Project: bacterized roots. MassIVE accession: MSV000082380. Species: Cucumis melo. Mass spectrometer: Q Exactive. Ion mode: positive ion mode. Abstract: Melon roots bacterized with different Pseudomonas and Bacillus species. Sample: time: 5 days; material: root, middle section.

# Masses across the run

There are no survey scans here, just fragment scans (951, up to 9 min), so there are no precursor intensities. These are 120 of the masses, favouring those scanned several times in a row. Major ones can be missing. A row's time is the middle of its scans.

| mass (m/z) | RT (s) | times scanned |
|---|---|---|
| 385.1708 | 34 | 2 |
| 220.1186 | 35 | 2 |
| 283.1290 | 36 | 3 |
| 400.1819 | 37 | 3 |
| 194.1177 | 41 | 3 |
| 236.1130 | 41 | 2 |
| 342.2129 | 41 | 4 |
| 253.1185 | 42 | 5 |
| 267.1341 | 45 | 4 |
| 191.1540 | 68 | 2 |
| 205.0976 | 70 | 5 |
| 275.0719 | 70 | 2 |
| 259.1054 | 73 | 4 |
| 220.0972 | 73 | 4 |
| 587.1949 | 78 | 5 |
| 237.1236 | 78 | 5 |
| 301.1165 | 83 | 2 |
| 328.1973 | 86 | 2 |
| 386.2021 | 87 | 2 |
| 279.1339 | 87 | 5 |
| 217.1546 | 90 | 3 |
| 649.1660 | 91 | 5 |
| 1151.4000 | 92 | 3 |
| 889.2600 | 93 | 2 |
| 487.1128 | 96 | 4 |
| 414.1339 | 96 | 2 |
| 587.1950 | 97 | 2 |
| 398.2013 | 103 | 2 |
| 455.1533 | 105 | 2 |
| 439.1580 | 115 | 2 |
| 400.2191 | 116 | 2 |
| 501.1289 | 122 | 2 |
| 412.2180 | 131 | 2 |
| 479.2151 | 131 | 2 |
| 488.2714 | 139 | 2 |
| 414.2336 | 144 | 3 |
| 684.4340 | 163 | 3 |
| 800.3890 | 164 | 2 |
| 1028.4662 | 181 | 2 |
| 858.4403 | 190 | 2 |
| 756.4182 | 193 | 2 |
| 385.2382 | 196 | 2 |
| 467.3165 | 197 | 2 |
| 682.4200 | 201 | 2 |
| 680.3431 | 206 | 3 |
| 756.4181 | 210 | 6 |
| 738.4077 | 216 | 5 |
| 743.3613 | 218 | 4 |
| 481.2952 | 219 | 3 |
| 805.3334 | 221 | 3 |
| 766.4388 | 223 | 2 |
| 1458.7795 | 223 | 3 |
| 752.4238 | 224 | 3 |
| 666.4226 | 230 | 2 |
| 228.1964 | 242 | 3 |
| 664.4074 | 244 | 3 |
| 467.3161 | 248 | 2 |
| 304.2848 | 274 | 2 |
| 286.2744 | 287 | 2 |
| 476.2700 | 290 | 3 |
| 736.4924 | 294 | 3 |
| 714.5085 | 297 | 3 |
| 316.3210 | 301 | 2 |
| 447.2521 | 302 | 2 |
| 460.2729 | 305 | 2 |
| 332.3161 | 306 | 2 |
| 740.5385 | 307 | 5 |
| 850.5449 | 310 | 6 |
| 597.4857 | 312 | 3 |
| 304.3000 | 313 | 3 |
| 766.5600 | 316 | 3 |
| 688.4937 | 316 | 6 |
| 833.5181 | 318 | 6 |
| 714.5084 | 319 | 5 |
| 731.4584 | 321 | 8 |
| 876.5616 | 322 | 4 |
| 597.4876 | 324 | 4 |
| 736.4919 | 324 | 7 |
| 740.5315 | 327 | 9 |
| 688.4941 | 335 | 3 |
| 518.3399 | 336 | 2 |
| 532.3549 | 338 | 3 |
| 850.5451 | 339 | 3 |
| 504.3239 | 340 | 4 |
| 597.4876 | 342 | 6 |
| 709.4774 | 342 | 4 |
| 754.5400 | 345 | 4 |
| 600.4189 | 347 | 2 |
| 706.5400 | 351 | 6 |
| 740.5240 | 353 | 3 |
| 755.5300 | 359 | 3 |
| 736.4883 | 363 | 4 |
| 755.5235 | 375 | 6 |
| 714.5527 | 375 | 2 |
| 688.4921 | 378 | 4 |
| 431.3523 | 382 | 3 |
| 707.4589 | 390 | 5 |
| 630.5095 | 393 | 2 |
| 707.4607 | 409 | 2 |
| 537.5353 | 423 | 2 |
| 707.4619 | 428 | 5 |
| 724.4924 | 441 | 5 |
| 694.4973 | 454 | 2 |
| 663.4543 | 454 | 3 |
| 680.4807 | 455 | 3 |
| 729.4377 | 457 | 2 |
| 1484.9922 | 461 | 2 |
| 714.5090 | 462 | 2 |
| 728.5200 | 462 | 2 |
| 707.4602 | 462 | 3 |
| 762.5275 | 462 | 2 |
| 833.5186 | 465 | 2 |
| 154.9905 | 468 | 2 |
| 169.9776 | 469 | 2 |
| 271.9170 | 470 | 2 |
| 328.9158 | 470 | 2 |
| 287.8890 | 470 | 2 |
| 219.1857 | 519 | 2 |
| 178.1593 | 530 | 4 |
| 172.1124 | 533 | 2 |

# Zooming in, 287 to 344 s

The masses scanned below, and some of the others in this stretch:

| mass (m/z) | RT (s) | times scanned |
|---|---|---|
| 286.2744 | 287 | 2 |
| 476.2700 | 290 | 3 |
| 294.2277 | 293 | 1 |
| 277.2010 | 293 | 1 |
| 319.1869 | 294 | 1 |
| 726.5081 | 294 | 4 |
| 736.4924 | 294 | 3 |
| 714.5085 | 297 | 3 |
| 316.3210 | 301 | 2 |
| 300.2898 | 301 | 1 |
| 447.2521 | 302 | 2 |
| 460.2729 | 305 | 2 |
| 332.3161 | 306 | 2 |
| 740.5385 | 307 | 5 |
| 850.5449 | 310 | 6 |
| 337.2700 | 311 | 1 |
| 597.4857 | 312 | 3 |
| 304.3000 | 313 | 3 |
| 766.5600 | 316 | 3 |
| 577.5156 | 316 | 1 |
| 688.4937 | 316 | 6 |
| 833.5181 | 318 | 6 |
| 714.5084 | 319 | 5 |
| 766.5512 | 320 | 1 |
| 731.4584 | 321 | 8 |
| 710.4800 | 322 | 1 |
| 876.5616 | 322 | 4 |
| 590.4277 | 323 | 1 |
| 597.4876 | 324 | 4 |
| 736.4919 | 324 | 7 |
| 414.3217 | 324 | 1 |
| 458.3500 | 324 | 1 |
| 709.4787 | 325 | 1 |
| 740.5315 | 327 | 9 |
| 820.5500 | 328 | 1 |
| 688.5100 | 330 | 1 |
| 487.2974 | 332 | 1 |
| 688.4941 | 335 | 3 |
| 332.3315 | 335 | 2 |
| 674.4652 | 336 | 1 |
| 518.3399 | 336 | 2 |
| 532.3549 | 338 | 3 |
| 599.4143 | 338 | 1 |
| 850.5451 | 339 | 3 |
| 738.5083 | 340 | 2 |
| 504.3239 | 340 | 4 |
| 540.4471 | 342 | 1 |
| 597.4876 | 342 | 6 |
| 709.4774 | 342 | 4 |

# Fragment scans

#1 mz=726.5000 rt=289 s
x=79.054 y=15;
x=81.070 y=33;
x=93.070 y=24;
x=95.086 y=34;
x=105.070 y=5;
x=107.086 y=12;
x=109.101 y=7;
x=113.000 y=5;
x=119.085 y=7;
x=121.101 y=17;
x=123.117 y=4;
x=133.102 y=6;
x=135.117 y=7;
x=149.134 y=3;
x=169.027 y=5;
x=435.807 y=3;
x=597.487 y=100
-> By mass alone: 135.117 C10H15+, 133.102 C10H13+, 121.101 C9H13+, 119.085 C9H11+, 109.101 C8H13+, 107.086 C8H11+, 95.086 C7H11+, 93.070 C7H9+, 81.070 C6H9+, 79.054 C6H7+. No confident formula. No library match.

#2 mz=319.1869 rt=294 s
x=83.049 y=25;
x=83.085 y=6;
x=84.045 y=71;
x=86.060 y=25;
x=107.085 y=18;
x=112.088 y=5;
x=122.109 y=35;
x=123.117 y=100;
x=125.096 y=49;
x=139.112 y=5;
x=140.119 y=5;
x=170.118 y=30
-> Likely formula C14H23NO6 ([M+NH4]+, ion C14H27N2O6+). Another ion of the same compound would help confirm this. Confidence 0.87.
Peak formulas, by exact mass: m/z 170.118 C9H16NO2+; m/z 139.112 C9H15O+; m/z 125.096 C8H13O+; m/z 123.117 C9H15+; m/z 107.085 C8H11+; m/z 86.060 C4H8NO+; m/z 84.045 C4H6NO+; m/z 83.085 C6H11+; m/z 83.049 C5H7O+

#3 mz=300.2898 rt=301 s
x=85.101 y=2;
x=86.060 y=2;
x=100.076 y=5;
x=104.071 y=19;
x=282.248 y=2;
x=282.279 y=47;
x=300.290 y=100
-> A weak lead: SPB 18:1;O2, C18H37NO2, [M+H]+. Confidence 0.56.
Peak formulas, by exact mass: m/z 300.290 C18H38NO2+ (precursor); m/z 282.279 C18H36NO+ loss of H2O; m/z 104.071 C4H10NO2+; m/z 100.076 C5H10NO+

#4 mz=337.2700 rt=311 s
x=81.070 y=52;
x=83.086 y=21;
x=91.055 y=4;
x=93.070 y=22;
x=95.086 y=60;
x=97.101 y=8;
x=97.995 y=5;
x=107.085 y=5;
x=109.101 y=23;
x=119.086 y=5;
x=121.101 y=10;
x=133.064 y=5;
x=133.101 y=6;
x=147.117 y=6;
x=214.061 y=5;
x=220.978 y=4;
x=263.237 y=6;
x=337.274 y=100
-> By mass alone: 121.101 C9H13+, 119.086 C9H11+, 109.101 C8H13+, 107.085 C8H11+, 97.101 C7H13+, 95.086 C7H11+, 93.070 C7H9+, 83.086 C6H11+, 81.070 C6H9+. Tentative formulas, best first: C16H37N2O5+, score 0.23. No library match.

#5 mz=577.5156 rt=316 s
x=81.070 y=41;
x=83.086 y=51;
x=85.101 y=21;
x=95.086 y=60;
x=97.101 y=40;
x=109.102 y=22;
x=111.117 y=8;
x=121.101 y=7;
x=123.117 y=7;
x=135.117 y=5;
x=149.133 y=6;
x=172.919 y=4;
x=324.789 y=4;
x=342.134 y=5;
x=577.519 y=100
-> By mass alone: 149.133 C11H17+, 135.117 C10H15+, 123.117 C9H15+, 121.101 C9H13+, 111.117 C8H15+, 109.102 C8H13+, 97.101 C7H13+, 95.086 C7H11+, 85.101 C6H13+, 83.086 C6H11+, 81.070 C6H9+. No confident formula. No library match.

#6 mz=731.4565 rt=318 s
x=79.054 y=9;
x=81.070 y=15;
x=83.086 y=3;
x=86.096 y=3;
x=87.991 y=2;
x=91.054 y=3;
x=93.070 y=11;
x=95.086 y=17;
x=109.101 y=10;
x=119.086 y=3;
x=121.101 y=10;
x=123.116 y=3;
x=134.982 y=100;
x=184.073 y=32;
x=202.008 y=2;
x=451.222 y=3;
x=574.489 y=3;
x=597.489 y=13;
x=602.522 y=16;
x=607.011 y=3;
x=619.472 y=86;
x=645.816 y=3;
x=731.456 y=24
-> By mass alone: 121.101 C9H13+, 109.101 C8H13+, 95.086 C7H11+, 93.070 C7H9+, 81.070 C6H9+, 79.054 C6H7+. No confident formula. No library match.

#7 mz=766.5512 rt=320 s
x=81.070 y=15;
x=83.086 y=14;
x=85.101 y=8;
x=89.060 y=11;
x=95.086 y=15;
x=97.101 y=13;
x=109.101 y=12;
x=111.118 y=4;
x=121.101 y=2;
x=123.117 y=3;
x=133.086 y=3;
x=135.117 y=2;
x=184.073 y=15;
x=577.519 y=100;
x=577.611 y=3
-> By mass alone: 109.101 C8H13+, 97.101 C7H13+, 95.086 C7H11+, 89.060 C4H9O2+, 85.101 C6H13+, 83.086 C6H11+, 81.070 C6H9+. No confident formula. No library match.

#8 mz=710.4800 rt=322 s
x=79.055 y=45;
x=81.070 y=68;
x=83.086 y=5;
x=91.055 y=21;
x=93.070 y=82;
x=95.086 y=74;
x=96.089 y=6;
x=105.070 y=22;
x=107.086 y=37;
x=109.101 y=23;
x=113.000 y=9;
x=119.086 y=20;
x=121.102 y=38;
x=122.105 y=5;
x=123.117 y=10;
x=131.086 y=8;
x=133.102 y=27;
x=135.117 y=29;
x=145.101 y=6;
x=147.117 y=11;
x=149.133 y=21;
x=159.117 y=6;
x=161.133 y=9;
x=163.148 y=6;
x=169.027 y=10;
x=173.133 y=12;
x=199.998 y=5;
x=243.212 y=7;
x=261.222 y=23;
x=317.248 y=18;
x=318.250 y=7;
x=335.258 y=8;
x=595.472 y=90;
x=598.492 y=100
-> By mass alone: 173.133 C13H17+, 163.148 C12H19+, 161.133 C12H17+, 159.117 C12H15+, 149.133 C11H17+, 147.117 C11H15+, 145.101 C11H13+, 135.117 C10H15+, 133.102 C10H13+, 131.086 C10H11+, 123.117 C9H15+, 121.102 C9H13+, 119.086 C9H11+, 109.101 C8H13+, 107.086 C8H11+, 105.070 C8H9+, 95.086 C7H11+, 93.070 C7H9+, 91.055 C7H7+, 83.086 C6H11+, 81.070 C6H9+, 79.055 C6H7+. No confident formula. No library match.

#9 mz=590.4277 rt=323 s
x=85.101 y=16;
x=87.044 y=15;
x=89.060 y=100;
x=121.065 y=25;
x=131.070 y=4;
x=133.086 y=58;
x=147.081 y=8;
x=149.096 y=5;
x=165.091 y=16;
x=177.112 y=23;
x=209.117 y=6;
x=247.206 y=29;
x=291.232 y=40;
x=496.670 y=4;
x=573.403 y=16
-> Tentatively CCCCCCCCCc1ccc(OCCOCCOCCOCCOCCOCCOCCOCCO)cc1 or a related isomer (C31H56O9, [M+NH4]+). Confidence 0.52.
Chance of each structure for C31H56O9 [M+NH4]+: CCCCCCCCCc1ccc(OCCOCCOCCOCCOCCOCCOCCOCCO)cc1: 0.30; CCCCCCC(C)(C)c1ccc(OCCOCCOCCOCCOCCOCCOCCOCCO)cc1: 0.20; not listed: 0.50
Peak formulas, by exact mass: m/z 291.232 C19H31O2+; m/z 247.206 C17H27O+; m/z 209.117 C12H17O3+; m/z 165.091 C10H13O2+; m/z 149.096 C10H13O+; m/z 147.081 C10H11O+; m/z 131.070 C6H11O3+; m/z 121.065 C8H9O+; m/z 87.044 C4H7O2+; m/z 85.101 C6H13+

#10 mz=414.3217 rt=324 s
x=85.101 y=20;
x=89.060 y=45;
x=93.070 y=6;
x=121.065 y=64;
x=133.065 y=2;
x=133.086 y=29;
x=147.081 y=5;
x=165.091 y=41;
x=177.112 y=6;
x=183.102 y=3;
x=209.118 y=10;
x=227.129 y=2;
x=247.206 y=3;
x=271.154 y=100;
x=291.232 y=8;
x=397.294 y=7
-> Likely formula C23H40O5 ([M+NH4]+, ion C23H44NO5+). Confidence 1.00.
Peak formulas, by exact mass: m/z 397.294 C23H41O5+ loss of NH3; m/z 271.154 C14H23O5+; m/z 209.118 C12H17O3+; m/z 165.091 C10H13O2+; m/z 147.081 C10H11O+; m/z 121.065 C8H9O+; m/z 93.070 C7H9+; m/z 85.101 C6H13+

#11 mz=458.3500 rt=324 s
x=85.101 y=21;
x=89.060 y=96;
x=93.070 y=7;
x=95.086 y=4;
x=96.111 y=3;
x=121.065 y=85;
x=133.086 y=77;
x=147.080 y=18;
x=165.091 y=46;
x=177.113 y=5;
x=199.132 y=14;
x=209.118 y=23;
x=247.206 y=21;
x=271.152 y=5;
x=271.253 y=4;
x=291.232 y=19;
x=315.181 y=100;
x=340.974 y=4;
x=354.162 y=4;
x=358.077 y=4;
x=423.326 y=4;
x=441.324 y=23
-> Likely formula C25H44O6 ([M+NH4]+, ion C25H48NO6+). Confidence 0.99. Class: Benzene and substituted derivatives.
Chance of each structure for C25H44O6 [M+NH4]+: CCCCCCC(C)(C)c1ccc(OCCOCCOCCOCCOCCO)cc1: 0.28; CCCCCCCCCc1ccc(OCCOCCOCCOCCOCCO)cc1: 0.14; not listed: 0.58
Peak formulas, by exact mass: m/z 315.181 C16H27O6+; m/z 247.206 C17H27O+; m/z 209.118 C12H17O3+; m/z 199.132 C11H19O3+; m/z 165.091 C10H13O2+; m/z 147.080 C10H11O+; m/z 121.065 C8H9O+; m/z 95.086 C7H11+; m/z 93.070 C7H9+; m/z 85.101 C6H13+

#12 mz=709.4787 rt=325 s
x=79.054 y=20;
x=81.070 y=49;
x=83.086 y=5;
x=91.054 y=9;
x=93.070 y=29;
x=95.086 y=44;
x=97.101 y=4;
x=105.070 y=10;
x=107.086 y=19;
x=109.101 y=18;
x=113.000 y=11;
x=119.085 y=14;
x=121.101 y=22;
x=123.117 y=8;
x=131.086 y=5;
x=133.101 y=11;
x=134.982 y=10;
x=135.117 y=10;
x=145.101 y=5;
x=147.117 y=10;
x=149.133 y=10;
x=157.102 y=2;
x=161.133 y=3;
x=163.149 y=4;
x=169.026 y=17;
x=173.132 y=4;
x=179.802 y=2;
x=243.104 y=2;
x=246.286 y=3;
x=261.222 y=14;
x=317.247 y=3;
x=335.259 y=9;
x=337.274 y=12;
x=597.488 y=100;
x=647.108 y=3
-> Tentatively CCC=CCC=CCC=CCCCCCCCC(=O)OC(COC(=O)CCCCCCCC=CCC=CCCCCC)COP(=O)(O)OC or a related isomer (C40H69O8P, [M+H]+). Confidence 0.56. Class: Glycerophospholipids.
Peak formulas, by exact mass: m/z 597.488 C39H65O4+; m/z 337.274 C21H37O3+; m/z 335.259 C21H35O3+; m/z 261.222 C18H29O+; m/z 173.132 C13H17+; m/z 169.026 C4H10O5P+; m/z 149.133 C11H17+; m/z 147.117 C11H15+; m/z 145.101 C11H13+; m/z 135.117 C10H15+; m/z 133.101 C10H13+; m/z 131.086 C10H11+; m/z 123.117 C9H15+; m/z 121.101 C9H13+; m/z 119.085 C9H11+; m/z 113.000 CH6O4P+; m/z 109.101 C8H13+; m/z 107.086 C8H11+; m/z 105.070 C8H9+; m/z 95.086 C7H11+; m/z 93.070 C7H9+; m/z 91.054 C7H7+; m/z 83.086 C6H11+; m/z 81.070 C6H9+; m/z 79.054 C6H7+

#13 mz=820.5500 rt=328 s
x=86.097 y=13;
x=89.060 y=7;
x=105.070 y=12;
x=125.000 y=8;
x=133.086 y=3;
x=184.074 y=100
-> Probably PC 38:7;O, C46H78NO9P, as [M+H]+. Confidence 0.87.
Peak formulas, by exact mass: m/z 184.074 C5H15NO4P+; m/z 125.000 C2H6O4P+; m/z 105.070 C8H9+; m/z 86.097 C5H12N+

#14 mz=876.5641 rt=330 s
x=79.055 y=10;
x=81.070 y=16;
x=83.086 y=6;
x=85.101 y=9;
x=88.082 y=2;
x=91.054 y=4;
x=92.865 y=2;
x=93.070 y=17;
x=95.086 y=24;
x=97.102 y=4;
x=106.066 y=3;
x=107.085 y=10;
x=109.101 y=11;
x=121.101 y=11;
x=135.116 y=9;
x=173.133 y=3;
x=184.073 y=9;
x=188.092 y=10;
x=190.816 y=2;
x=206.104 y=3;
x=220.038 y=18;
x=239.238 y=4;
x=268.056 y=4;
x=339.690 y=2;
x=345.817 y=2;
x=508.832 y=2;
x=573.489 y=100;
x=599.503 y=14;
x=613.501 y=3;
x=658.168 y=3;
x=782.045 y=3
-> Lipid PI 36:4 (C45H79O13P, [M+NH4]+); chains and positions are not fixed. Confidence 0.93.
Peak formulas, by exact mass: m/z 599.503 C39H67O4+; m/z 573.489 C37H65O4+; m/z 220.038 C7H11NO5P+; m/z 188.092 C8H14NO4+; m/z 184.073 C5H15NO4P+; m/z 135.116 C10H15+; m/z 121.101 C9H13+; m/z 109.101 C8H13+; m/z 107.085 C8H11+; m/z 95.086 C7H11+; m/z 93.070 C7H9+; m/z 91.054 C7H7+; m/z 85.101 C6H13+; m/z 83.086 C6H11+; m/z 81.070 C6H9+; m/z 79.055 C6H7+

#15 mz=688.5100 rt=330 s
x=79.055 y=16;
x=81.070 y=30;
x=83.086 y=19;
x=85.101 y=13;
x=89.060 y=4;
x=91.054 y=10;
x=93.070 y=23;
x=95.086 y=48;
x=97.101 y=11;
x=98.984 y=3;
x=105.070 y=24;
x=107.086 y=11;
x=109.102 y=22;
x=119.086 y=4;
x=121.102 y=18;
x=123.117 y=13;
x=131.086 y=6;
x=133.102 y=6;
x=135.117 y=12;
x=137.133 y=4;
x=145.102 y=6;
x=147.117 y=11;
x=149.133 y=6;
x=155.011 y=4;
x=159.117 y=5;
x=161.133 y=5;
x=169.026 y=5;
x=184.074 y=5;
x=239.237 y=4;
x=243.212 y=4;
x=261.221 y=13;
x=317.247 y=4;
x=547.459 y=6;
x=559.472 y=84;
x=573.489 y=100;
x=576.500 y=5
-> By mass alone: 149.133 C11H17+, 147.117 C11H15+, 145.102 C11H13+, 135.117 C10H15+, 133.102 C10H13+, 131.086 C10H11+, 123.117 C9H15+, 121.102 C9H13+, 109.102 C8H13+, 107.086 C8H11+, 105.070 C8H9+, 97.101 C7H13+, 95.086 C7H11+, 93.070 C7H9+, 91.054 C7H7+, 85.101 C6H13+, 83.086 C6H11+, 81.070 C6H9+, 79.055 C6H7+. No confident formula. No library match.

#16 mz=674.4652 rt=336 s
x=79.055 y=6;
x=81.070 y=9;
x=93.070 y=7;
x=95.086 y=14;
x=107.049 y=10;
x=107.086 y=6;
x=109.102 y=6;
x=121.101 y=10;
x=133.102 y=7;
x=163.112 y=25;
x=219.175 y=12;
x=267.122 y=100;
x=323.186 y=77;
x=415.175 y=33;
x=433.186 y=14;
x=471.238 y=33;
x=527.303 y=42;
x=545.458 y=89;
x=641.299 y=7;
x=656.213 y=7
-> Likely CC(C)(C)c1cc(CCC(=O)OCC(CO)(CO)COC(=O)CCc2cc(C(C)(C)C)c(O)c(C(C)(C)C)c2)cc(C(C)(C)C)c1O (C39H60O8, [M+NH4]+). Confidence 0.73. Class: Benzene and substituted derivatives.
Chance of each structure for C39H60O8 [M+NH4]+: CC(C)(C)c1cc(CCC(=O)OCC(CO)(CO)COC(=O)CCc2cc(C(C)(C)C)c(O)c(C(C)(C)C)c2)cc(C(C)(C)C)c1O: 0.73; not listed: 0.27
Peak formulas, by exact mass: m/z 545.458 C35H61O4+; m/z 433.186 C23H29O8+; m/z 323.186 C18H27O5+; m/z 267.122 C14H19O5+; m/z 219.175 C15H23O+ (*Cc1cc(C(C)(C)C)c(O)c(C(C)(C)C)c1); m/z 163.112 C11H15O+; m/z 133.102 C10H13+; m/z 121.101 C9H13+; m/z 109.102 C8H13+; m/z 107.086 C8H11+; m/z 107.049 C7H7O+ hydroxybenzyl; m/z 95.086 C7H11+; m/z 93.070 C7H9+; m/z 81.070 C6H9+; m/z 79.055 C6H7+

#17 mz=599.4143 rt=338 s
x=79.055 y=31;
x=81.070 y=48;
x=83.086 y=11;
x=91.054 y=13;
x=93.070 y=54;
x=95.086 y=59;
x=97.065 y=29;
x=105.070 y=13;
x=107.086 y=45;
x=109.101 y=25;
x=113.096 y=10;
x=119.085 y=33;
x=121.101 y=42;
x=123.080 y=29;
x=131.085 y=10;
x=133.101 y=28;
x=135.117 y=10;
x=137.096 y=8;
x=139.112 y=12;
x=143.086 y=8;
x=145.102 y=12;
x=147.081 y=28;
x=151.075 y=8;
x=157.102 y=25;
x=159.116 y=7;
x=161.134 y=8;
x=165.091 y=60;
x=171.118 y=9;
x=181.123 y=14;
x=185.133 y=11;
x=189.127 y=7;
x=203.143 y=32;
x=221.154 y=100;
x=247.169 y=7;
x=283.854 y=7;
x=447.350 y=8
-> By mass alone: 157.102 C12H13+, 145.102 C11H13+, 139.112 C9H15O+, 137.096 C9H13O+, 135.117 C10H15+, 133.101 C10H13+, 131.085 C10H11+, 123.080 C8H11O+, 121.101 C9H13+, 119.085 C9H11+, 113.096 C7H13O+, 109.101 C8H13+, 107.086 C8H11+, 105.070 C8H9+, 97.065 C6H9O+, 95.086 C7H11+, 93.070 C7H9+, 91.054 C7H7+, 83.086 C6H11+, 81.070 C6H9+, 79.055 C6H7+. Tentative formulas, best first: C33H59O9+, score 0.22. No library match.

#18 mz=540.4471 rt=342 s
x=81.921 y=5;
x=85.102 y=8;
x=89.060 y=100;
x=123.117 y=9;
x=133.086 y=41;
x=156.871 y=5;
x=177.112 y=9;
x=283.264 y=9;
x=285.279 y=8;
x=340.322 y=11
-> Tentatively CCCCCCCCCCCCCCOCCOCCOCCOCCOCCOCCOCCO or a related isomer (C28H58O8, [M+NH4]+). Confidence 0.53.
Peak formulas, by exact mass: m/z 285.279 C18H37O2+; m/z 283.264 C18H35O2+; m/z 123.117 C9H15+; m/z 85.102 C6H13+

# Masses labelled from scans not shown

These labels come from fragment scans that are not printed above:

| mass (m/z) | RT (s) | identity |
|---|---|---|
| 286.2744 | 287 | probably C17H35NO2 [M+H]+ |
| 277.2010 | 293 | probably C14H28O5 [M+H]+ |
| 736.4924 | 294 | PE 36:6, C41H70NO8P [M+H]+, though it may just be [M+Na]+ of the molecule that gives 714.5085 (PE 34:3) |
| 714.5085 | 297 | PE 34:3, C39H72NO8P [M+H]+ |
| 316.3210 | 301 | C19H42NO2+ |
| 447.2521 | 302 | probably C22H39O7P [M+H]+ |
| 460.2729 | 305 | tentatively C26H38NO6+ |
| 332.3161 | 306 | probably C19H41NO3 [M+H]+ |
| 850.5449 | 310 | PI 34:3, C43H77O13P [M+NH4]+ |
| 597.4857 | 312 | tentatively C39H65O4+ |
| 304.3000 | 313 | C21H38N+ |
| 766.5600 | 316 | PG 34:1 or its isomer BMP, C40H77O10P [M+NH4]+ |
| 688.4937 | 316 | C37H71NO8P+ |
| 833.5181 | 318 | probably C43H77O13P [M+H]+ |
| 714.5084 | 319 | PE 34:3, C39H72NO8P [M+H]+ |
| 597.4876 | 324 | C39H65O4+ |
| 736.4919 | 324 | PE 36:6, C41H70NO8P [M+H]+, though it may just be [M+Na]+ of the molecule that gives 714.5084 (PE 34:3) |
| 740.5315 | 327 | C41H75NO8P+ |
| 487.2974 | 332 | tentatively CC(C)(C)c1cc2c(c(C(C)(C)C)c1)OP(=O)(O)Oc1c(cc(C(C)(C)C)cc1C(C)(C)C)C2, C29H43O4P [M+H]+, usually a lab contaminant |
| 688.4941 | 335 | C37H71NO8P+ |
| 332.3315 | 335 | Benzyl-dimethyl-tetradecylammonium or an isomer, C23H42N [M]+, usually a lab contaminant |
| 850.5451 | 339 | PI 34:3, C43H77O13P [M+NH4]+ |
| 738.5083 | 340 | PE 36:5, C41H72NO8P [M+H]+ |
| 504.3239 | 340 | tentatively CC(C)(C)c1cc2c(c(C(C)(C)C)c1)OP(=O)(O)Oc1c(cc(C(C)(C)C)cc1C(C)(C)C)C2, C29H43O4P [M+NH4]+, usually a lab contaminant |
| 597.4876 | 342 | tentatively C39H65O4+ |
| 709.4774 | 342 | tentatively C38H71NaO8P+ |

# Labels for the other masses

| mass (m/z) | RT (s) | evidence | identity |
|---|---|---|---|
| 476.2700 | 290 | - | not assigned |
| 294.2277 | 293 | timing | probably [M+NH4]+ of the molecule that gives 277.2010 (C14H28O5) |
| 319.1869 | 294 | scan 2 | probably C14H23NO6 [M+NH4]+ |
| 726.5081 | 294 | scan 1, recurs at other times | not assigned (perhaps background, or a peak's tail) |
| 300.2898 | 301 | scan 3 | tentatively SPB 18:1;O2, C18H37NO2 [M+H]+ |
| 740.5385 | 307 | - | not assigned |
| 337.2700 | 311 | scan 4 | not assigned |
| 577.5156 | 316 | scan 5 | not assigned |
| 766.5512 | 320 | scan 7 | not assigned |
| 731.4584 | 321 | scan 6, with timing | probably [M+Na]+ of the molecule that gives 709.4787 (C40H69O8P) |
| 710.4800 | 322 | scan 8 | not assigned |
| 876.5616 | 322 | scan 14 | PI 36:4, C45H79O13P [M+NH4]+ |
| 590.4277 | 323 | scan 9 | tentatively CCCCCCCCCc1ccc(OCCOCCOCCOCCOCCOCCOCCOCCO)cc1 or an isomer, C31H56O9 [M+NH4]+, usually a lab contaminant |
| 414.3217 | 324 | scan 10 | probably C23H40O5 [M+NH4]+ |
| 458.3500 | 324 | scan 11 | probably C25H44O6 [M+NH4]+ |
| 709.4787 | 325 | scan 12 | tentatively CCC=CCC=CCC=CCCCCCCCC(=O)OC(COC(=O)CCCCCCCC=CCC=CCCCCC)COP(=O)(O)OC or an isomer, C40H69O8P [M+H]+ |
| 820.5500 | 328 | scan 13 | likely PC 38:7;O, C46H78NO9P [M+H]+ |
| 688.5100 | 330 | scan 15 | not assigned |
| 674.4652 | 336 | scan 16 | likely CC(C)(C)c1cc(CCC(=O)OCC(CO)(CO)COC(=O)CCc2cc(C(C)(C)C)c(O)c(C(C)(C)C)c2)cc(C(C)(C)C)c1O, C39H60O8 [M+NH4]+, usually a lab contaminant |
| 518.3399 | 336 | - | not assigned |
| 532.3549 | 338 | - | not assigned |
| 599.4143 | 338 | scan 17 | not assigned |
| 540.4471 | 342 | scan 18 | tentatively CCCCCCCCCCCCCCOCCOCCOCCOCCOCCOCCOCCO or an isomer, C28H58O8 [M+NH4]+, usually a lab contaminant |

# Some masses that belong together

- At 293 s, 2 masses probably come from one molecule, C14H28O5: 277.2010 [M+H]+ and 294.2277 [M+NH4]+.
- At 325 s, 2 masses probably come from one molecule, tentatively CCC=CCC=CCC=CCCCCCCCC(=O)OC(COC(=O)CCCCCCCC=CCC=CCCCCC)COP(=O)(O)OC or an isomer (C40H69O8P): 709.4787 [M+H]+ and 731.4584 [M+Na]+.